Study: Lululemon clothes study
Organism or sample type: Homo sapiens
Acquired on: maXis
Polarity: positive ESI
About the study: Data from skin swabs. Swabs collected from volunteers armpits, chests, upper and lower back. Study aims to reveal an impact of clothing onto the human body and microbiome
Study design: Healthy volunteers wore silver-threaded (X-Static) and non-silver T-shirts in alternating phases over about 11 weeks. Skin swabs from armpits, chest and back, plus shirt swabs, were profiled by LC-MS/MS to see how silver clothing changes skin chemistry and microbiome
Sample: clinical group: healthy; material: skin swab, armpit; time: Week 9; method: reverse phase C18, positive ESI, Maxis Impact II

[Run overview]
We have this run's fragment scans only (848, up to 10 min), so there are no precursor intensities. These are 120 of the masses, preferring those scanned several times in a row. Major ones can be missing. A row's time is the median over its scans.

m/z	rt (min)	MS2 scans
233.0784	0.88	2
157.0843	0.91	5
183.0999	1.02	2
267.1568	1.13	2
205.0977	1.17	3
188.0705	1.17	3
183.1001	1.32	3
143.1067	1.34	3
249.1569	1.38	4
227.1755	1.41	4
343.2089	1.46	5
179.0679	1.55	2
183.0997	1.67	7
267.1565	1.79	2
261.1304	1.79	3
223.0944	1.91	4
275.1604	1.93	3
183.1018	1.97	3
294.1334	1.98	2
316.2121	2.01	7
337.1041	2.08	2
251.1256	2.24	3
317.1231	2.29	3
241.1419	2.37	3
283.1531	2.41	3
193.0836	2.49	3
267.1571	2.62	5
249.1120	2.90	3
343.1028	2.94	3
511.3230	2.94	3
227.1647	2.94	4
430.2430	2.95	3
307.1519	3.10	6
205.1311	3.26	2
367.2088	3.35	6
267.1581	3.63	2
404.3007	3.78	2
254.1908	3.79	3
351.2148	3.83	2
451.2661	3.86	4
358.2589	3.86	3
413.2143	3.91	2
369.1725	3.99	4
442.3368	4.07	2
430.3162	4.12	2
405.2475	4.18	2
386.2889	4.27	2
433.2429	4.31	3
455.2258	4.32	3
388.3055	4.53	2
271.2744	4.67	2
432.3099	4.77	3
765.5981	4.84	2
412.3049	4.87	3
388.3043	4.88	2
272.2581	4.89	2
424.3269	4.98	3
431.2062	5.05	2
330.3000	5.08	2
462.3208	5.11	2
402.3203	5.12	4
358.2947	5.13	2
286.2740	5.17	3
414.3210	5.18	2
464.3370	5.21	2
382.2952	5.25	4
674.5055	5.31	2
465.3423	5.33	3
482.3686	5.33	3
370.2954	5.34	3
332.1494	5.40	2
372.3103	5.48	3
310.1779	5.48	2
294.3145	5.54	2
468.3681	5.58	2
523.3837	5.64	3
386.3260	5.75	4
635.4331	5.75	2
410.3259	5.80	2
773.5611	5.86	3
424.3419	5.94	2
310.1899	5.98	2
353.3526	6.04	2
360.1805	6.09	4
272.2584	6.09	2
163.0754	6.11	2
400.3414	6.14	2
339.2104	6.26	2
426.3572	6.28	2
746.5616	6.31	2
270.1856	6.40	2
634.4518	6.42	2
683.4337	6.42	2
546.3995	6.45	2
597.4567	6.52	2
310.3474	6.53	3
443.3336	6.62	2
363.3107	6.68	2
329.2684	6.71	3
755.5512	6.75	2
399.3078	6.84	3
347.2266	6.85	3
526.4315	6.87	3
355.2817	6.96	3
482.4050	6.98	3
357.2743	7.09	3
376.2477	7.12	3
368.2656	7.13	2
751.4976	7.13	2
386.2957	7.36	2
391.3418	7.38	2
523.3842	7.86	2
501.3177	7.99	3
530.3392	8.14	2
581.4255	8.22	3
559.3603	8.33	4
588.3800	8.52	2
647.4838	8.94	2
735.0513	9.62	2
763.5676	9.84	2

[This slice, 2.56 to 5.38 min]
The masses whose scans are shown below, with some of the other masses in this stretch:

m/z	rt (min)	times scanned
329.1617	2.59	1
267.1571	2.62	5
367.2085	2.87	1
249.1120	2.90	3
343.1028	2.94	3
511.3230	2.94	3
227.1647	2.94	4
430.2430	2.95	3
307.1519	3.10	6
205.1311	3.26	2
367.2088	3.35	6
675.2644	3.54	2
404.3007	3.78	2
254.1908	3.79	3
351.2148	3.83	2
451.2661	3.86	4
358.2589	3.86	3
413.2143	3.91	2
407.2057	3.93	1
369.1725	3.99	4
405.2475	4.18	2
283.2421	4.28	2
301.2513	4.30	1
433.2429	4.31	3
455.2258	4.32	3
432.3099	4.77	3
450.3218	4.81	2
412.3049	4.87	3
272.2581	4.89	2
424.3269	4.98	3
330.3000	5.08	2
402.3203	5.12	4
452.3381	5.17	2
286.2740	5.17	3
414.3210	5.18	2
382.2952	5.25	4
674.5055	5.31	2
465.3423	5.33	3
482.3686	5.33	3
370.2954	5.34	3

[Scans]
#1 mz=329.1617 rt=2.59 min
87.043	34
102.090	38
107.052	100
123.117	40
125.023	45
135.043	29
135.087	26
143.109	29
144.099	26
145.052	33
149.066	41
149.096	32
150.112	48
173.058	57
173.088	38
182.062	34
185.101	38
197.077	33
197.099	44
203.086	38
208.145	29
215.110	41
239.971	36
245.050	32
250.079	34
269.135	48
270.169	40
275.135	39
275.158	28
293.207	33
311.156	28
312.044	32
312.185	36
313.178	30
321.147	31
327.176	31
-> Tentative composition C16H25O7+. This scan alone may not settle the call. Much of the strong signal is not assigned to this ion.

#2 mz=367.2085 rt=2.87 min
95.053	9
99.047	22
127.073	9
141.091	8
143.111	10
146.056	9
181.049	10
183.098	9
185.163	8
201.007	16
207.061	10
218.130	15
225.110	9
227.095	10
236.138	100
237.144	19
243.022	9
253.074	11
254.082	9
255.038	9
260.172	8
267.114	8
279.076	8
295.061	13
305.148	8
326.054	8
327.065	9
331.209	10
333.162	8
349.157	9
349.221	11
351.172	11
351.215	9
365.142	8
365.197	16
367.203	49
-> Tentative composition C18H32NaO6+. The call may need more than this one scan.

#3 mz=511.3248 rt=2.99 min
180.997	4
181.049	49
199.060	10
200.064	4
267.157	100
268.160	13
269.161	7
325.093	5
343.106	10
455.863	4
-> The ion is C26H48NaO8+.

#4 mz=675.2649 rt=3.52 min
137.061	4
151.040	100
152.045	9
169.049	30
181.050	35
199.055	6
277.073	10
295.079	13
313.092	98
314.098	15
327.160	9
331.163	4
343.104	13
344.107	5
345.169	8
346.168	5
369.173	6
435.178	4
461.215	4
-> C34H43O14+; most likely C34H42O14 as [M+H]+. No structure assigned.
Peaks:
435.178 C26H27O6+
345.169 C20H25O5+
343.104 C15H19O9+
331.163 C12H27O10+
327.160 C20H23O4+
313.092 C14H17O8+
277.073 C14H13O6+
181.050 C9H9O4+
169.049 C8H9O4+
151.040 C8H7O3+
137.061 C8H9O2+
Ranked candidates for C34H42O14 [M+H]+:
COc1cc(CC(CO)C(CO)Cc2ccc(OC3OC(COC(=O)c4ccc(O)c(OC)c4)C(O)C(O)C3O)c(OC)c2)ccc1O, p=0.44
not listed, p=0.56

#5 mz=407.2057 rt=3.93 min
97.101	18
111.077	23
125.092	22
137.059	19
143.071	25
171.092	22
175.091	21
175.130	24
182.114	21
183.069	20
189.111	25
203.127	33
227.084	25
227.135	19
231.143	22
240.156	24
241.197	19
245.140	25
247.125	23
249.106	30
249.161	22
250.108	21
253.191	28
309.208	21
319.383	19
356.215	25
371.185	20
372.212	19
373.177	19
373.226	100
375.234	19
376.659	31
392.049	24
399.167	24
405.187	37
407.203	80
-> Losses from the precursor: 2 H2O to 371.185. Low-mass fragments fit 97.101 C7H13+.

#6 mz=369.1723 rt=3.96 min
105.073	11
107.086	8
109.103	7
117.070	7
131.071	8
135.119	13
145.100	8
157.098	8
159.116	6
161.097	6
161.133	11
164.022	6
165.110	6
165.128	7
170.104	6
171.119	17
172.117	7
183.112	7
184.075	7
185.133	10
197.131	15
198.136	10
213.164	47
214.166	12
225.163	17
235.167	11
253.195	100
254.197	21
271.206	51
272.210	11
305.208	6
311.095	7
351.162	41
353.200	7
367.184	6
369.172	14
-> C19H28O5S, [M+H]+: dehydroepiandrosterone sulfate or an isomer (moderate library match). CC12CCC3C(CC=C4CC(OS(=O)(=O)O)CCC43C)C1CCC2=O.
Peaks:
369.172 C19H29O5S+ precursor
351.162 C19H27O4S+ loss of H2O
271.206 C19H27O+ loss of H2O4S
225.163 C17H21+
213.164 C16H21+ loss of C3H8O5S
197.131 C15H17+
185.133 C14H17+ loss of C5H12O5S
171.119 C10H19S+ loss of C9H10O5
159.116 C12H15+
145.100 C11H13+
117.070 C9H9+
109.103 C8H13+
107.086 C8H11+
105.073 C5H13S+

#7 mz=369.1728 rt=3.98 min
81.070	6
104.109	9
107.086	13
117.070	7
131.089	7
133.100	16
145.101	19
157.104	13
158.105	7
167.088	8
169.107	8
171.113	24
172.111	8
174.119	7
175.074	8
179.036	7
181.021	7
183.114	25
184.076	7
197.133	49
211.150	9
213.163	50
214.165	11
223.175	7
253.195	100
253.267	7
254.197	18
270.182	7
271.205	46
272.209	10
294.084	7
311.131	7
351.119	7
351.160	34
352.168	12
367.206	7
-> C19H28O5S, [M+H]+: dehydroepiandrosterone sulfate or an isomer (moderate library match). CC12CCC3C(CC=C4CC(OS(=O)(=O)O)CCC43C)C1CCC2=O.
Peaks:
351.160 C19H27O4S+ loss of H2O
311.131 C16H23O4S+ loss of C3H6O
271.205 C19H27O+ loss of H2O4S
213.163 C16H21+ loss of C3H8O5S
197.133 C15H17+
169.107 C10H17S+
157.104 C9H17S+
145.101 C11H13+
133.100 C10H13+
131.089 C7H15S+
117.070 C9H9+
107.086 C8H11+

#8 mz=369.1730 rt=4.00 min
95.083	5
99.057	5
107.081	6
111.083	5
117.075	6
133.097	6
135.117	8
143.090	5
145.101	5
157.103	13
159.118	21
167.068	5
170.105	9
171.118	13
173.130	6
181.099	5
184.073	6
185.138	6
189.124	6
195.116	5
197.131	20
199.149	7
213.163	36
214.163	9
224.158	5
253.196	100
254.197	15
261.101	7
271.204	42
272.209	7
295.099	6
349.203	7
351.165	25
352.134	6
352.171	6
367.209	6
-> Formula C19H28O5S, ion [M+H]+. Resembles dehydroepiandrosterone sulfate (CC12CCC3C(CC=C4CC(OS(=O)(=O)O)CCC43C)C1CCC2=O) but not peak for peak; possibly an isomer.
Peaks:
351.165 C19H27O4S+ loss of H2O
295.099 C15H19O4S+ loss of C4H10O
271.204 C19H27O+ loss of H2O4S
253.196 C16H29S+ loss of C3O5
213.163 C16H21+ loss of C3H8O5S
199.149 C15H19+ loss of C4H10O5S
197.131 C15H17+
171.118 C13H15+ loss of C6H14O5S
157.103 C12H13+
145.101 C11H13+
143.090 C8H15S+
117.075 C6H13S+

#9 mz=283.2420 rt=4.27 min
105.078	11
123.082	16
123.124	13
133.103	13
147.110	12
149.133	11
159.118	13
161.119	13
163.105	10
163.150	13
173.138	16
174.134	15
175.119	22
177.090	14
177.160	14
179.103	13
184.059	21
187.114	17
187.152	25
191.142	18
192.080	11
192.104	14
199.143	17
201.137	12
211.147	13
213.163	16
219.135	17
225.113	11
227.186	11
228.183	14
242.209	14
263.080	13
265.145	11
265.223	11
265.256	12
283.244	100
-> Tentative composition C21H31+. Another ion of the same compound would help confirm this. Much of the strong signal is not assigned to this ion.

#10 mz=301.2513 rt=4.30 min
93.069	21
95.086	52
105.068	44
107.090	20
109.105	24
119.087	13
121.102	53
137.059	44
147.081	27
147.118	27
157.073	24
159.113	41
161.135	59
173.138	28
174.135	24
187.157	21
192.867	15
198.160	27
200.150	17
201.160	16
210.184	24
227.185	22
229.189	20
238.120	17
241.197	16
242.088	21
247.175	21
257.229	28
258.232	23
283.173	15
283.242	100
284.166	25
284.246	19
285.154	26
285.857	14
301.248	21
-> The ion is C21H33O+. Much of the strong signal is not assigned to this ion.

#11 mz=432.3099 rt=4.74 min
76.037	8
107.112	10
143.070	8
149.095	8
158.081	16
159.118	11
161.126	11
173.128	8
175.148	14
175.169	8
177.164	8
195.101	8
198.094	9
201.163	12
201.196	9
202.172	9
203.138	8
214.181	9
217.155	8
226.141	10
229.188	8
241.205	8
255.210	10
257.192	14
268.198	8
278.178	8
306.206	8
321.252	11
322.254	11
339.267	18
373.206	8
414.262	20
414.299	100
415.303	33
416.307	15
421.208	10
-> The ion is C26H42NO4+.
Peaks:
414.299 C26H40NO3+ loss of H2O
339.267 C24H35O+ loss of C2H7NO3
322.254 C23H32N+
306.206 C18H28NO3+ loss of C8H14O
278.178 C16H24NO3+ loss of C10H18O
257.192 C18H25O+ loss of C8H17NO3
255.210 C19H27+ loss of C7H15NO4
226.141 C12H20NO3+
214.181 C12H24NO2+
201.163 C15H21+
195.101 C11H15O3+
177.164 C13H21+
175.169 C10H23O2+
175.148 C13H19+
159.118 C12H15+
158.081 C7H12NO3+
149.095 C10H13O+
143.070 C7H11O3+

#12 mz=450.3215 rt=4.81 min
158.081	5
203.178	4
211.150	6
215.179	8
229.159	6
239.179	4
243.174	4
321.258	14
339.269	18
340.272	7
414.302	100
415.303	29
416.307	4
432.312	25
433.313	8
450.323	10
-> Level 3: C26H43NO5 | [M+H]+ | Glycoursodeoxycholic acid or isomer | C1CC(C(C)CCC(=O)NCC(=O)O)C2(C)CCC3C(C(O)CC4CC(O)CCC43C)C12.
Peaks:
450.323 C26H44NO5+ precursor
432.312 C26H42NO4+ loss of H2O
414.302 C26H40NO3+ loss of 2 H2O
339.269 C24H35O+
321.258 C24H33+
239.179 C18H23+
229.159 C16H21O+
215.179 C16H23+
211.150 C16H19+
158.081 C7H12NO3+

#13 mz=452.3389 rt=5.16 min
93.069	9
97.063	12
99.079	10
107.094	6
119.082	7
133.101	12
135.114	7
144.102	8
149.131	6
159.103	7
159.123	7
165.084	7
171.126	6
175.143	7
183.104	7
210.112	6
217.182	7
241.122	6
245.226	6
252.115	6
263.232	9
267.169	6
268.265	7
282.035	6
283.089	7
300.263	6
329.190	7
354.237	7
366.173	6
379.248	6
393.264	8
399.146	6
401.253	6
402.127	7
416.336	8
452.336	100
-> [M+H]+ of CAR 19:3;O, C26H45NO5 (rule-based lipid annotation).
Peaks:
452.336 C26H46NO5+ precursor
393.264 C23H37O5+ loss of C3H9N
379.248 C22H35O5+ loss of C4H11N
268.265 C17H34NO+ loss of C9H12O4
245.226 C18H29+
241.122 C16H17O2+
210.112 C11H16NO3+
159.103 C8H15O3+
149.131 C11H17+
144.102 C7H14NO2+
133.101 C10H13+
99.079 C6H11O+
97.063 C6H9O+
93.069 C7H9+

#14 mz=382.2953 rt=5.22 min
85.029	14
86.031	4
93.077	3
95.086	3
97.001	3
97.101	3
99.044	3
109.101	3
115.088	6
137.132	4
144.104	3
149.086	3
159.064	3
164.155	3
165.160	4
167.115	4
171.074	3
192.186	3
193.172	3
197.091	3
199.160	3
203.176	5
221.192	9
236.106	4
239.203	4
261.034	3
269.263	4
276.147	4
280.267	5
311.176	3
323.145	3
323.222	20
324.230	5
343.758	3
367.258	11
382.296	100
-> Tentative composition C22H40NO4+.

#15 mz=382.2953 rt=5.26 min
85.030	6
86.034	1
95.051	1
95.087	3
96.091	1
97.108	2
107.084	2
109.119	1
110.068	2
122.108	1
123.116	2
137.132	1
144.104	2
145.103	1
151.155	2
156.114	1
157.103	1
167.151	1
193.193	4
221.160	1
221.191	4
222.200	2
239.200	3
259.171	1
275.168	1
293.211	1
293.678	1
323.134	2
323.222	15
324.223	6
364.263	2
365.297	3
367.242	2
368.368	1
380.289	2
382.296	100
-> Tentative composition C22H40NO4+.
Peaks:
382.296 C22H40NO4+ precursor
323.222 C19H31O4+ loss of C3H9N
293.211 C18H29O3+ loss of C4H11NO
239.200 C15H27O2+ loss of C7H13NO2
221.191 C15H25O+ loss of C7H15NO3
157.103 C12H13+
145.103 C11H13+
137.132 C10H17+
123.116 C9H15+
107.084 C8H11+
95.087 C7H11+
95.051 C6H7O+
85.030 C4H5O2+

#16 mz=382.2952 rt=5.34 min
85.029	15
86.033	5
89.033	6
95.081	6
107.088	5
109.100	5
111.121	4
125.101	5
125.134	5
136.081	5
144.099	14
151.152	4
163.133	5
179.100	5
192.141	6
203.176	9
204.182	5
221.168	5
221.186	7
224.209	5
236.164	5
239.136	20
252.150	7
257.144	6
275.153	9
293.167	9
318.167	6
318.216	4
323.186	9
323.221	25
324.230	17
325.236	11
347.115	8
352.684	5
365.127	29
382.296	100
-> Tentative composition C22H40NO4+.

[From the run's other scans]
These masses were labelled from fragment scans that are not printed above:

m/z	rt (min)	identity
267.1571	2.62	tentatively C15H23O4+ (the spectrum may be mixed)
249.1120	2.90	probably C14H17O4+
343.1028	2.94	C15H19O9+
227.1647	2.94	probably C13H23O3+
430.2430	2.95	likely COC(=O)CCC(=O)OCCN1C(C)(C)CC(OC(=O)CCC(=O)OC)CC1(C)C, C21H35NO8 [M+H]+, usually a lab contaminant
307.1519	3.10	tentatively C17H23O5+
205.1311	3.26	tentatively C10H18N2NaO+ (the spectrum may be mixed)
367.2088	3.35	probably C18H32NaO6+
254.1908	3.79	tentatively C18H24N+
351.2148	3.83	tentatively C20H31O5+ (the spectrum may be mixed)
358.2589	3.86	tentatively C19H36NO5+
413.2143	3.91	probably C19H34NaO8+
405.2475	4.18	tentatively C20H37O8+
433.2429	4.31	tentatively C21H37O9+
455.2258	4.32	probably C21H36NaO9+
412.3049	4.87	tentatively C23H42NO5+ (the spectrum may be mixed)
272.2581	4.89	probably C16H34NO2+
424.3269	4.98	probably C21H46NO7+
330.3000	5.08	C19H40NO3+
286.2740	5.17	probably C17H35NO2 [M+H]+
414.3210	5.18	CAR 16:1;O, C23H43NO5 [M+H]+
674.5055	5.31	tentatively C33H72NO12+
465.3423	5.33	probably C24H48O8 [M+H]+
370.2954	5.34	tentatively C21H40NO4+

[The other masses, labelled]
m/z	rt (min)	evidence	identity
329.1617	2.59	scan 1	tentatively C16H25O7+ (the spectrum may be mixed)
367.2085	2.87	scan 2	tentatively C18H32NaO6+
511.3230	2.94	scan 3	C26H48NaO8+
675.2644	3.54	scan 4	probably C34H42O14 [M+H]+
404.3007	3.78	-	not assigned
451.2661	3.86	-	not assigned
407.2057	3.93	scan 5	not assigned
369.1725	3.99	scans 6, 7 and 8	tentatively dehydroepiandrosterone sulfate or an isomer, C19H28O5S [M+H]+
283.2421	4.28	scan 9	tentatively C21H31+ (the spectrum may be mixed)
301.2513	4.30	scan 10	probably C21H33O+ (the spectrum may be mixed)
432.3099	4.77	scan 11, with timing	probably [M+H-H2O]+ of the molecule that gives 450.3218 (tentatively Glycoursodeoxycholic acid or an isomer)
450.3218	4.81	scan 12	tentatively Glycoursodeoxycholic acid or an isomer, C26H43NO5 [M+H]+
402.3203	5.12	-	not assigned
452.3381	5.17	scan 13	CAR 19:3;O, C26H45NO5 [M+H]+
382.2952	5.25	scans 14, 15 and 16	tentatively C22H40NO4+
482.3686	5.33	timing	probably [M+NH4]+ of the molecule that gives 465.3423 (C24H48O8)

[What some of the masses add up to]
- At 4.81 min, 2 masses probably come from one molecule, tentatively Glycoursodeoxycholic acid or an isomer (C26H43NO5): 450.3218 [M+H]+ and 432.3099 [M+H-H2O]+.
- At 5.33 min, 2 masses probably come from one molecule, C24H48O8: 465.3423 [M+H]+ and 482.3686 [M+NH4]+.